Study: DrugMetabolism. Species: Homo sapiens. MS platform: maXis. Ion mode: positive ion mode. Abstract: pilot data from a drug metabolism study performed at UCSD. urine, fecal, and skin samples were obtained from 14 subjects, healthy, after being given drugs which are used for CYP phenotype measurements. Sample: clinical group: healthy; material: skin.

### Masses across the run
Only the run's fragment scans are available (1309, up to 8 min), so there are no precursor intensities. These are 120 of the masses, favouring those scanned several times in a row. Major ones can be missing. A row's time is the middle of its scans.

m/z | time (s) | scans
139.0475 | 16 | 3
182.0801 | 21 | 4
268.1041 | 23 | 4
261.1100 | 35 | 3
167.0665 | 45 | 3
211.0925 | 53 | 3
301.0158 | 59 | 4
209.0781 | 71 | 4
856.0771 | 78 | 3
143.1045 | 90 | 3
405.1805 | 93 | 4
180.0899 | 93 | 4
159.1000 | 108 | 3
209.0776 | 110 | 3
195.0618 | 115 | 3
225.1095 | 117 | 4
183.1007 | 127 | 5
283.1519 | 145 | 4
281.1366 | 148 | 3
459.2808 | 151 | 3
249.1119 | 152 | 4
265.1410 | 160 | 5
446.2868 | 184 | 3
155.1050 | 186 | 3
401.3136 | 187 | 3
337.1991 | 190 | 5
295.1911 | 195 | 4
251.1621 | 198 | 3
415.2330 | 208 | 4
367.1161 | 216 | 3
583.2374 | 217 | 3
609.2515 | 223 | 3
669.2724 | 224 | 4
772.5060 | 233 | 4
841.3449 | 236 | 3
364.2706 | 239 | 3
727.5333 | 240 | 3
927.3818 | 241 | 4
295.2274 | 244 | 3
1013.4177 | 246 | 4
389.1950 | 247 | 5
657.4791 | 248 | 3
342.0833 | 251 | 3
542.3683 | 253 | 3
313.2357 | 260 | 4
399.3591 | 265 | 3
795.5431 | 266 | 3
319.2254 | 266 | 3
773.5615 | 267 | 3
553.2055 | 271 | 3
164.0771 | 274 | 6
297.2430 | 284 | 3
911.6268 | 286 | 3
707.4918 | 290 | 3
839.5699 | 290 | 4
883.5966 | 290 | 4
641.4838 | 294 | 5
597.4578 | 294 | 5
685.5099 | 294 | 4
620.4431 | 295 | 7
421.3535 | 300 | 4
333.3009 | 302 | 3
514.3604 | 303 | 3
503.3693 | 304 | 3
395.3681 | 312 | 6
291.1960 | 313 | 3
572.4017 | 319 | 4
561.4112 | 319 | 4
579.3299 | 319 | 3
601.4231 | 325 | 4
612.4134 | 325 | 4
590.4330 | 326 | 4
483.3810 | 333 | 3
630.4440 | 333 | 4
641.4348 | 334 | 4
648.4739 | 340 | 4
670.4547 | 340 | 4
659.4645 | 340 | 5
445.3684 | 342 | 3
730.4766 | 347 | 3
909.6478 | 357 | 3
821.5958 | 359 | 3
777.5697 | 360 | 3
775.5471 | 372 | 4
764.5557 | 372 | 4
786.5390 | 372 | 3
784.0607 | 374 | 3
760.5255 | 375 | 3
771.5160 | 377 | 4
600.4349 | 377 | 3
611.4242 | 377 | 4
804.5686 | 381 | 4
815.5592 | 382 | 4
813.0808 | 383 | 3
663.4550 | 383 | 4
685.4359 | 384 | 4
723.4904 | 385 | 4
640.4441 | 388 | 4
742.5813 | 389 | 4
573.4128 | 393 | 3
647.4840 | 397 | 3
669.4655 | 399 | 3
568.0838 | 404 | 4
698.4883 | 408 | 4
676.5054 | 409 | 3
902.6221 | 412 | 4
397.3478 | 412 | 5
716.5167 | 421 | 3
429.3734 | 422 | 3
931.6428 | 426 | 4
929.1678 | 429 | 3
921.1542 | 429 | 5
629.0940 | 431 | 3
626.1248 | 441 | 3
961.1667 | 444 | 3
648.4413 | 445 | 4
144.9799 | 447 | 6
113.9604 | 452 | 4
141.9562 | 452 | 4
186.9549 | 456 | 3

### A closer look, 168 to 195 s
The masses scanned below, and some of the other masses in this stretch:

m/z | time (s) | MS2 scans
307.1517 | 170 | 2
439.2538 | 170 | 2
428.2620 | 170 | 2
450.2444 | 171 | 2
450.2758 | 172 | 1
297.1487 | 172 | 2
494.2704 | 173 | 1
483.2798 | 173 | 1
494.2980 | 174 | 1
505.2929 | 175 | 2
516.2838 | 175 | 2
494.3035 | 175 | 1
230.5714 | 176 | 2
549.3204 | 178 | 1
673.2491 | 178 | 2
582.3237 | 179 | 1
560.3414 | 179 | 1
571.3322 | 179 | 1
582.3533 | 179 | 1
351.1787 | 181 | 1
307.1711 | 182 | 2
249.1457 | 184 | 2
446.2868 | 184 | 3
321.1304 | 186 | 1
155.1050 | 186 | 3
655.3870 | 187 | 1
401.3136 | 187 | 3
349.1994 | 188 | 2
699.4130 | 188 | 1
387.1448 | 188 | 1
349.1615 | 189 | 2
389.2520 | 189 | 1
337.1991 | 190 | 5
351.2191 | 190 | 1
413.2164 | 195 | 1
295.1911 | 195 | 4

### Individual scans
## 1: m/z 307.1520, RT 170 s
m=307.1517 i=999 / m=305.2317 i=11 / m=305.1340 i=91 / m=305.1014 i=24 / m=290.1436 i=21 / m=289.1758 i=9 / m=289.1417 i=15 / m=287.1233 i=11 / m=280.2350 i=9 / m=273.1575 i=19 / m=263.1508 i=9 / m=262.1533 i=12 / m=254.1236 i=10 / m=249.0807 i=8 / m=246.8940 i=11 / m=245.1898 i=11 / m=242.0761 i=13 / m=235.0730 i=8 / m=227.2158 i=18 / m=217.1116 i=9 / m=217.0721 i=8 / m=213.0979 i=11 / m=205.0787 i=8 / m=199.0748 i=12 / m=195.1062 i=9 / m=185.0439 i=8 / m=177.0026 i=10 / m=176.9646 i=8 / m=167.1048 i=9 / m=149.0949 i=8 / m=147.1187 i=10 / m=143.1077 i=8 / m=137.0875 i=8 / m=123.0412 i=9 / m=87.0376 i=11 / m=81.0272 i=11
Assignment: Best ion formula, uncertain: C15H24NaO5+. This scan alone may not settle the call.

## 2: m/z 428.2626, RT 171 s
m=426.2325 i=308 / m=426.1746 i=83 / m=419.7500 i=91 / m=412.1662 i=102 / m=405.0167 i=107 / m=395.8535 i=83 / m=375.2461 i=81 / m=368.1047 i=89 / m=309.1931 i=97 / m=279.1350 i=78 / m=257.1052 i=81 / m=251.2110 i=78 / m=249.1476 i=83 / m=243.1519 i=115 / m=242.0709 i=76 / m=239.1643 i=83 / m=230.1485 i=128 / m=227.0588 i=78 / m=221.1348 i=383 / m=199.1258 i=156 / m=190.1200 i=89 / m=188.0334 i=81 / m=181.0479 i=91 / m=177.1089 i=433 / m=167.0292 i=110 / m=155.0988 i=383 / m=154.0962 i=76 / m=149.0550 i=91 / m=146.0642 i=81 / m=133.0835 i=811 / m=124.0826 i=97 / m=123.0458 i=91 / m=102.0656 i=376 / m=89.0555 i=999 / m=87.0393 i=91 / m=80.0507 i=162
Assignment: Best ion formula, uncertain: C22H38NO7+. This spectrum alone may not be enough to confirm it. Much of the strong signal is not assigned to this ion.

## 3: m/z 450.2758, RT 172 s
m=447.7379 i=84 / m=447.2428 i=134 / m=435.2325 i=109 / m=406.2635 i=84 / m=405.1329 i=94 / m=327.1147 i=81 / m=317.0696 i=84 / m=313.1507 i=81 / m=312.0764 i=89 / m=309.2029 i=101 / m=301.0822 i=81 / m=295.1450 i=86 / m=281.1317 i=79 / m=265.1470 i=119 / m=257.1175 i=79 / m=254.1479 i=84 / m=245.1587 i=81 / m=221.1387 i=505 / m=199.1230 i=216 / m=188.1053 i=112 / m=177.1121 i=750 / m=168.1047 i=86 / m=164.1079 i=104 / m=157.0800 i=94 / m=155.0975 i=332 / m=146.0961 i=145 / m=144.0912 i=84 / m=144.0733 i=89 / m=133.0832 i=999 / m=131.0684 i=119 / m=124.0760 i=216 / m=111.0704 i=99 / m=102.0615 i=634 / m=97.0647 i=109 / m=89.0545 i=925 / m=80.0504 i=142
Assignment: Small ions: 146.0961 C10H12N+, 80.0504 C5H6N+.

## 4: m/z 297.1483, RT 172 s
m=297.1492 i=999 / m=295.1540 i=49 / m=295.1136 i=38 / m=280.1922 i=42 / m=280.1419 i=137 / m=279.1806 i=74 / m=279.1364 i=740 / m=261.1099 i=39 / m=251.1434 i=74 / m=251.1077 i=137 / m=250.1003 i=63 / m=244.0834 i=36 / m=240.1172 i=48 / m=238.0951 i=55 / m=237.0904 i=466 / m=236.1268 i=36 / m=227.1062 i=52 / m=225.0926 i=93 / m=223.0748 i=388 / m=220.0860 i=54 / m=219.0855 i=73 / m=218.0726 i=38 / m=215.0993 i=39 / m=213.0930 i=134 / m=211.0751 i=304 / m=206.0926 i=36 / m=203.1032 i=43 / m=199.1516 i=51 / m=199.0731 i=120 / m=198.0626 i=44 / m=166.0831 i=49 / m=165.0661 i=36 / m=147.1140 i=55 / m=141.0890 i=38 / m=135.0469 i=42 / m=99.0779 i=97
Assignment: The ion is C19H21O3+.
Annotated peaks:
- 297.1492: precursor
- 279.1364: C19H19O2+
- 251.1434: C18H19O+
- 251.1077: C17H15O2+
- 237.0904: C16H13O2+
- 227.1062: C15H15O2+
- 223.0748: C15H11O2+
- 211.0751: C14H11O2+
- 199.0731: C13H11O2+
- 141.0890: C8H13O2+

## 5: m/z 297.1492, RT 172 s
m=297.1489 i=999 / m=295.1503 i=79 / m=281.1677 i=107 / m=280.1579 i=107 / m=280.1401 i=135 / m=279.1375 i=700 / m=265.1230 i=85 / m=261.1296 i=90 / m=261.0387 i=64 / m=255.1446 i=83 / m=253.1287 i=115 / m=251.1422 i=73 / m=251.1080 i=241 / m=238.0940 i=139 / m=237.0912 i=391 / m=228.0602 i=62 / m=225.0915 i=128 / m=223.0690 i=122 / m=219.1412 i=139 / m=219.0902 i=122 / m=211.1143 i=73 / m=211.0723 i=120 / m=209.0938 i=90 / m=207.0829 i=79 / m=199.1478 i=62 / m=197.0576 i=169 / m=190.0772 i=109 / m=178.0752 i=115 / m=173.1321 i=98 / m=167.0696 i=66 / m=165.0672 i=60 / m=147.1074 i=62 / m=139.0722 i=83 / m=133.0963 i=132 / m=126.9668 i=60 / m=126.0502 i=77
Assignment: Best ion formula, uncertain: C19H21O3+.
Annotated peaks:
- 297.1489: precursor
- 279.1375: C19H19O2+
- 265.1230: C18H17O2+
- 251.1422: C18H19O+
- 251.1080: C17H15O2+
- 237.0912: C16H13O2+
- 225.0915: C15H13O2+
- 211.0723: C14H11O2+
- 209.0938: C15H13O+
- 199.1478: C15H19+
- 197.0576: C13H9O2+
- 173.1321: C13H17+
- 167.0696: C9H11O3+

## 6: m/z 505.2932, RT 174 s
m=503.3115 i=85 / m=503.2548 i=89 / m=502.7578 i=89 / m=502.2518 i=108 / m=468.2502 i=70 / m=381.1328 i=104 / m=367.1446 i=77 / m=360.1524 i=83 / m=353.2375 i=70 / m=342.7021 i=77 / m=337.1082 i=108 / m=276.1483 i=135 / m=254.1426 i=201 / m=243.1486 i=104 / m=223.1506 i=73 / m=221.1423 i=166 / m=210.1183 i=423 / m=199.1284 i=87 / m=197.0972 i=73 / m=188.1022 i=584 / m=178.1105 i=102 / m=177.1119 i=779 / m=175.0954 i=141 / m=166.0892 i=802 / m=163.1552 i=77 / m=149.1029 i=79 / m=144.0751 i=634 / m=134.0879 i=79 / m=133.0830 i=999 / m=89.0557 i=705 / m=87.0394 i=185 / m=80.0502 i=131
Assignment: Small ions: 163.1552 C6H19N4O+, 80.0502 C5H6N+.

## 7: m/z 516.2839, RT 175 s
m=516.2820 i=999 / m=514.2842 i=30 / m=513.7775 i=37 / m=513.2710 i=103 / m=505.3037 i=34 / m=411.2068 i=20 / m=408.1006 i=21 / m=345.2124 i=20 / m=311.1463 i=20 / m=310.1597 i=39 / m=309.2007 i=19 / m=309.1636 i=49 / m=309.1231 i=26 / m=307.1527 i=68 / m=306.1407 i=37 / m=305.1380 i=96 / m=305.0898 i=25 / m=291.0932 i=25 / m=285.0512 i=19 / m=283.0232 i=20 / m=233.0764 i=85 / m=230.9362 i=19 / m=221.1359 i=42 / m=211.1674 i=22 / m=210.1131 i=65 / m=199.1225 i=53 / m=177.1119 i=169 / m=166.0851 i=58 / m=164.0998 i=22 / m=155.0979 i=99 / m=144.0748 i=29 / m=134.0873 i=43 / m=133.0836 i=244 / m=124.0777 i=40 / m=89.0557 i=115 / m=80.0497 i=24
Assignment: Small ions: 144.0748 C5H10N3O2+, 80.0497 C5H6N+.

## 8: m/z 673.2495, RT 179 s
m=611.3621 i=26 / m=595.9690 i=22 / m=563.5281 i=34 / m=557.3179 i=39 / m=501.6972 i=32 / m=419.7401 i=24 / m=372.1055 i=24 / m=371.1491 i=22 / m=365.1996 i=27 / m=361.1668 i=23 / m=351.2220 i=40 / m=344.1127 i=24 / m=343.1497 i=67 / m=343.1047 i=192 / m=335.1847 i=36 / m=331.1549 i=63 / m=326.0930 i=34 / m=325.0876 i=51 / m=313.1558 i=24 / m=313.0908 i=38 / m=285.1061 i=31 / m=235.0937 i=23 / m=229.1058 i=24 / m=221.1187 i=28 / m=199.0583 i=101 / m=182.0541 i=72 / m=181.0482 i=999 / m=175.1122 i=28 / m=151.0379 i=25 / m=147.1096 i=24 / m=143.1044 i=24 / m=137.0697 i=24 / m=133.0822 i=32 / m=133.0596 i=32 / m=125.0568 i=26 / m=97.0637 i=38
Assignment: Likely formula C34H40O14 ([M+H]+, ion C34H41O14+). Class: Tannins.
Annotated peaks:
- 199.0583: C9H11O5+
- 181.0482: C9H9O4+

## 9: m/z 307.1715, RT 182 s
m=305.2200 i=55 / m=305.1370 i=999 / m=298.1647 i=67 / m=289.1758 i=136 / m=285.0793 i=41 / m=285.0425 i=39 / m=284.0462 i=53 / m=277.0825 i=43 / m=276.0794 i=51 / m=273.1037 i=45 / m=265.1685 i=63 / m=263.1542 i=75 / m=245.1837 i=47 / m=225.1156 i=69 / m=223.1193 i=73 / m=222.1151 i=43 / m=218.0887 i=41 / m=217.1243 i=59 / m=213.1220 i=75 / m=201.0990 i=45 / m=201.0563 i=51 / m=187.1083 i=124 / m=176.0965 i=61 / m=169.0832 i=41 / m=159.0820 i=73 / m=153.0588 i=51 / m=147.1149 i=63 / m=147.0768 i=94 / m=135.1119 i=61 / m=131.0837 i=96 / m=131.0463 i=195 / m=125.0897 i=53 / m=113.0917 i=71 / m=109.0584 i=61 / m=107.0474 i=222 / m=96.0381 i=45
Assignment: Best ion formula, uncertain: C21H23O2+. This scan alone may not settle the call. Much of the strong signal is not assigned to this ion.

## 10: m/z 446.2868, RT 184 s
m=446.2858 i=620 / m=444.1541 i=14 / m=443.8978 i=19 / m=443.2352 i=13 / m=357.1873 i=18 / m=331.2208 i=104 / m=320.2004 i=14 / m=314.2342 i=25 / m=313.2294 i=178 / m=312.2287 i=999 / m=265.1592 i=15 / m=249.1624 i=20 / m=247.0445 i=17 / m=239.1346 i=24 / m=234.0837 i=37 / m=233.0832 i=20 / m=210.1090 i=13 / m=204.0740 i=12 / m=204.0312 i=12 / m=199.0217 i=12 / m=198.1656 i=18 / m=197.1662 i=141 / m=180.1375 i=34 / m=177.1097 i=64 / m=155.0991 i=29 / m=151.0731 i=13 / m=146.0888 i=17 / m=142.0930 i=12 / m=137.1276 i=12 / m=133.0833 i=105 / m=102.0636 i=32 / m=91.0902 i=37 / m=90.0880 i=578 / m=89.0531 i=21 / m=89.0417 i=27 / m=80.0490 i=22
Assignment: Best ion formula, uncertain: C26H40NO5+. This scan alone may not settle the call.

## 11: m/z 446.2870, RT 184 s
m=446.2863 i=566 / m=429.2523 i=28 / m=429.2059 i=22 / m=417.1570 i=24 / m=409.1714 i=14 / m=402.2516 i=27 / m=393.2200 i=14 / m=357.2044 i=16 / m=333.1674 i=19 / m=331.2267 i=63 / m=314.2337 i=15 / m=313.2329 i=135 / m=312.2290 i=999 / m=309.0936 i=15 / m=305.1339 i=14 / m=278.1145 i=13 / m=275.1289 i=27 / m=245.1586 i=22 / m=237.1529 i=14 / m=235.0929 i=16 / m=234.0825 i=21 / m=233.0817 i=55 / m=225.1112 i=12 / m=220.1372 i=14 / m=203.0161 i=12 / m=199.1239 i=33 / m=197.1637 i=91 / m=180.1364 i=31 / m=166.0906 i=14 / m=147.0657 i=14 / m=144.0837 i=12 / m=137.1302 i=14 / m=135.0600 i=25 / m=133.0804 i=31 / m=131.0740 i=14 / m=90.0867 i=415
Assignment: Best ion formula, uncertain: C26H40NO5+. This scan alone may not settle the call.
Ranked candidates for C26H41NO6 [M+H-H2O]+:
- 7-oxo-glycodeoxycholate, CC(CCC(=O)NCC(=O)O)C1CCC2C3C(=O)CC4CC(O)CCC4(C)C3CC(O)C12C, p=0.37
- other, p=0.63
Annotated peaks:
- 446.2863: precursor
- 331.2267: C21H31O3+
- 312.2290: C21H30NO+
- 233.0817: C13H13O4+

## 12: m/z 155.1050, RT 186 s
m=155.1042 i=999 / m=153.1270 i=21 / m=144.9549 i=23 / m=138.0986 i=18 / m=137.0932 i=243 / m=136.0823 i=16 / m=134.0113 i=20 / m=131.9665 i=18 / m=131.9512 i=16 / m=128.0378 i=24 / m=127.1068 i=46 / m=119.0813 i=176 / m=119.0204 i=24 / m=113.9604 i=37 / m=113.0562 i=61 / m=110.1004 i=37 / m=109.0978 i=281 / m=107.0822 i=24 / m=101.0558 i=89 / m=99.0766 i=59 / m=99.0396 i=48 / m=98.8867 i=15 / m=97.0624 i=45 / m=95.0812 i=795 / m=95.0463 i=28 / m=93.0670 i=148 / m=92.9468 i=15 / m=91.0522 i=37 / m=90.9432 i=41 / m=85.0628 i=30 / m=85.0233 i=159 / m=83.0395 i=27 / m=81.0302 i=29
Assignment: Best ion formula, uncertain: C9H15O2+. This scan alone may not settle the call.

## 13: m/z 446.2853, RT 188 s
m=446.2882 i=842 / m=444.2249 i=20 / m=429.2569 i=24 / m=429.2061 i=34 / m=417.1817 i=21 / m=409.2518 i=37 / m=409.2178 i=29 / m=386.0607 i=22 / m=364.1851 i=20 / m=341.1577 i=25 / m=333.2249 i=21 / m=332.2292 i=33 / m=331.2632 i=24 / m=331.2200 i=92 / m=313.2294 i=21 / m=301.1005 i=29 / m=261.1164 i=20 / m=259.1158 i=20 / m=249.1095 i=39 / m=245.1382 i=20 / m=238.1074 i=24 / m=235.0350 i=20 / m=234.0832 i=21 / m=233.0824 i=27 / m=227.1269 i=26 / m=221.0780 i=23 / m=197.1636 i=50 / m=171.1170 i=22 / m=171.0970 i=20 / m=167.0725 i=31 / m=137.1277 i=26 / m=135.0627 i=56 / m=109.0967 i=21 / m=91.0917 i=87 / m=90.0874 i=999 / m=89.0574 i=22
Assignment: Best ion formula, uncertain: C26H40NO5+. This scan alone may not settle the call. Much of the strong signal is not assigned to this ion.

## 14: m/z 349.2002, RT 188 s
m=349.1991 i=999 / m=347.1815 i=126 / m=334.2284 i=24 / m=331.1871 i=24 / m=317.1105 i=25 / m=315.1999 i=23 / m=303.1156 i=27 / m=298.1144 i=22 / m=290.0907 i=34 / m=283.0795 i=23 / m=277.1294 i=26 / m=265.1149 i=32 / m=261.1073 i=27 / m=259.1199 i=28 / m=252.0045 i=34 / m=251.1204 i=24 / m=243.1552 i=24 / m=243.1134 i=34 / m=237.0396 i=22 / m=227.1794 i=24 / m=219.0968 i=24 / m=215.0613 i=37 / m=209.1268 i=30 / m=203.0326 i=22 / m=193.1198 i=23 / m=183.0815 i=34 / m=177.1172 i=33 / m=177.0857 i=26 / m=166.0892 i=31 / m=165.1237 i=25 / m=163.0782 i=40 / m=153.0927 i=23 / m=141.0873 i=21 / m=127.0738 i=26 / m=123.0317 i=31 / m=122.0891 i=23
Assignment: The ion is C20H29O5+. This scan alone may not settle the call.

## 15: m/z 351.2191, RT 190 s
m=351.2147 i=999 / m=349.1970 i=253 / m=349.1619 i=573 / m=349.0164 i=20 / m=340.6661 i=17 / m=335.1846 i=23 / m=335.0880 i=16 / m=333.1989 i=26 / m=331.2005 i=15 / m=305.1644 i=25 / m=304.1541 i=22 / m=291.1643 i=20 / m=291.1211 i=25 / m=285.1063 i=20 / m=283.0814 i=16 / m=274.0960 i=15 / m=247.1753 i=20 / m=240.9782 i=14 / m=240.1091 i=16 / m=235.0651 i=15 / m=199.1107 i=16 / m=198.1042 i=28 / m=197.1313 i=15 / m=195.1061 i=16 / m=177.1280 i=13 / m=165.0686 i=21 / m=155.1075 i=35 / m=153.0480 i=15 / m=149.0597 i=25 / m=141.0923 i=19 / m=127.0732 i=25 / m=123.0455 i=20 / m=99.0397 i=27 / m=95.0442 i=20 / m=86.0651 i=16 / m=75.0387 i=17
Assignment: Best ion formula, uncertain: C20H31O5+. This scan alone may not settle the call.

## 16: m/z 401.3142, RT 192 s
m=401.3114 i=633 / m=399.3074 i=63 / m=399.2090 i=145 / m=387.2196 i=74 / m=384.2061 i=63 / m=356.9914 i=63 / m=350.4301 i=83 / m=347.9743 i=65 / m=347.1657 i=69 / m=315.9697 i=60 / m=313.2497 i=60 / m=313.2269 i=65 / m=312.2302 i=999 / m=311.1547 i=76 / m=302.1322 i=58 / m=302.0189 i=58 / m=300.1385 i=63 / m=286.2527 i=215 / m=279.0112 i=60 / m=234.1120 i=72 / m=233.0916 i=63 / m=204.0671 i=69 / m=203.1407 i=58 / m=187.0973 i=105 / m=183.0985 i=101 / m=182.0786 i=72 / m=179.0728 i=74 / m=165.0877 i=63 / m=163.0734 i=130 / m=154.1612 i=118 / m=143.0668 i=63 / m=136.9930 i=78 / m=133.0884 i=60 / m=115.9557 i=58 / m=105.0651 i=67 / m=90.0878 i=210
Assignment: Candidate ion formulas, none certain: C25H41N2O2+, score 0.09.

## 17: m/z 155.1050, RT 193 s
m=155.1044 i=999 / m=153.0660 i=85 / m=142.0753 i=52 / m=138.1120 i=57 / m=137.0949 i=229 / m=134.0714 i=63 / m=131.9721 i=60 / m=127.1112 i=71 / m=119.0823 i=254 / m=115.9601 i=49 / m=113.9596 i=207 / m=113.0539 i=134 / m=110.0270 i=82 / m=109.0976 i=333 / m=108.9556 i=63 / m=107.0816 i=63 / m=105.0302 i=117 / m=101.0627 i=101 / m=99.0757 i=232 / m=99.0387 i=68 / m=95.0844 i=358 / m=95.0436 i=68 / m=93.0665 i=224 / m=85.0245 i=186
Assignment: The ion is C9H15O2+. This scan alone may not settle the call.

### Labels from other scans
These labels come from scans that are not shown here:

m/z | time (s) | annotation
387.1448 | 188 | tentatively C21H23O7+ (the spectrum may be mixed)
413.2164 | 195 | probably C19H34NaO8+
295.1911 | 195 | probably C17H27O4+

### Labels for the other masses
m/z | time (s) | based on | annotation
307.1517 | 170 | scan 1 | tentatively C15H24NaO5+
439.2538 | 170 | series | likely a PEG-type polymer or detergent, one of a series 44.026 Da apart in neutral mass
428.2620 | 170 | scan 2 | tentatively C22H38NO7+ (the spectrum may be mixed), in a PEG-type series, so probably a contaminant
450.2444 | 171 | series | likely a PEG-type polymer or detergent, one of a series 44.026 Da apart in neutral mass
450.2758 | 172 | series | likely a PEG-type polymer or detergent, one of a series 44.026 Da apart in neutral mass
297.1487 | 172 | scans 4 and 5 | C19H21O3+
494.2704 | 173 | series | likely a PEG-type polymer or detergent, one of a series 44.026 Da apart in neutral mass
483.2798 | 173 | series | likely a PEG-type polymer or detergent, one of a series 44.026 Da apart in neutral mass
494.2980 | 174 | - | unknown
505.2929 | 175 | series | likely a PEG-type polymer or detergent, one of a series 44.026 Da apart in neutral mass
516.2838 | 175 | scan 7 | unknown
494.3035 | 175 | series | likely a PEG-type polymer or detergent, one of a series 44.026 Da apart in neutral mass
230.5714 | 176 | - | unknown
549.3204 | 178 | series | likely a PEG-type polymer or detergent, one of a series 44.026 Da apart in neutral mass
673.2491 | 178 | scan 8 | probably C34H40O14 [M+H]+
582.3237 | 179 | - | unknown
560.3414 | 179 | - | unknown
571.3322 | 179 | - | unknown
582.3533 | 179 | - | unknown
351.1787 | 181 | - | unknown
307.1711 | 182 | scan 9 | tentatively C21H23O2+ (the spectrum may be mixed)
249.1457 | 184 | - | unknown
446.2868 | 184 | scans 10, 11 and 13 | tentatively C26H40NO5+
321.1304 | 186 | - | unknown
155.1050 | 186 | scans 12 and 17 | tentatively C9H15O2+
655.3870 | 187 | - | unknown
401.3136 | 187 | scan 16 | unknown
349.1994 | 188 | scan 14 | probably C20H29O5+
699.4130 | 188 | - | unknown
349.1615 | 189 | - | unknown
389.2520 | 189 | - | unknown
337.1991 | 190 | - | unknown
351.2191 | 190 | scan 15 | tentatively C20H31O5+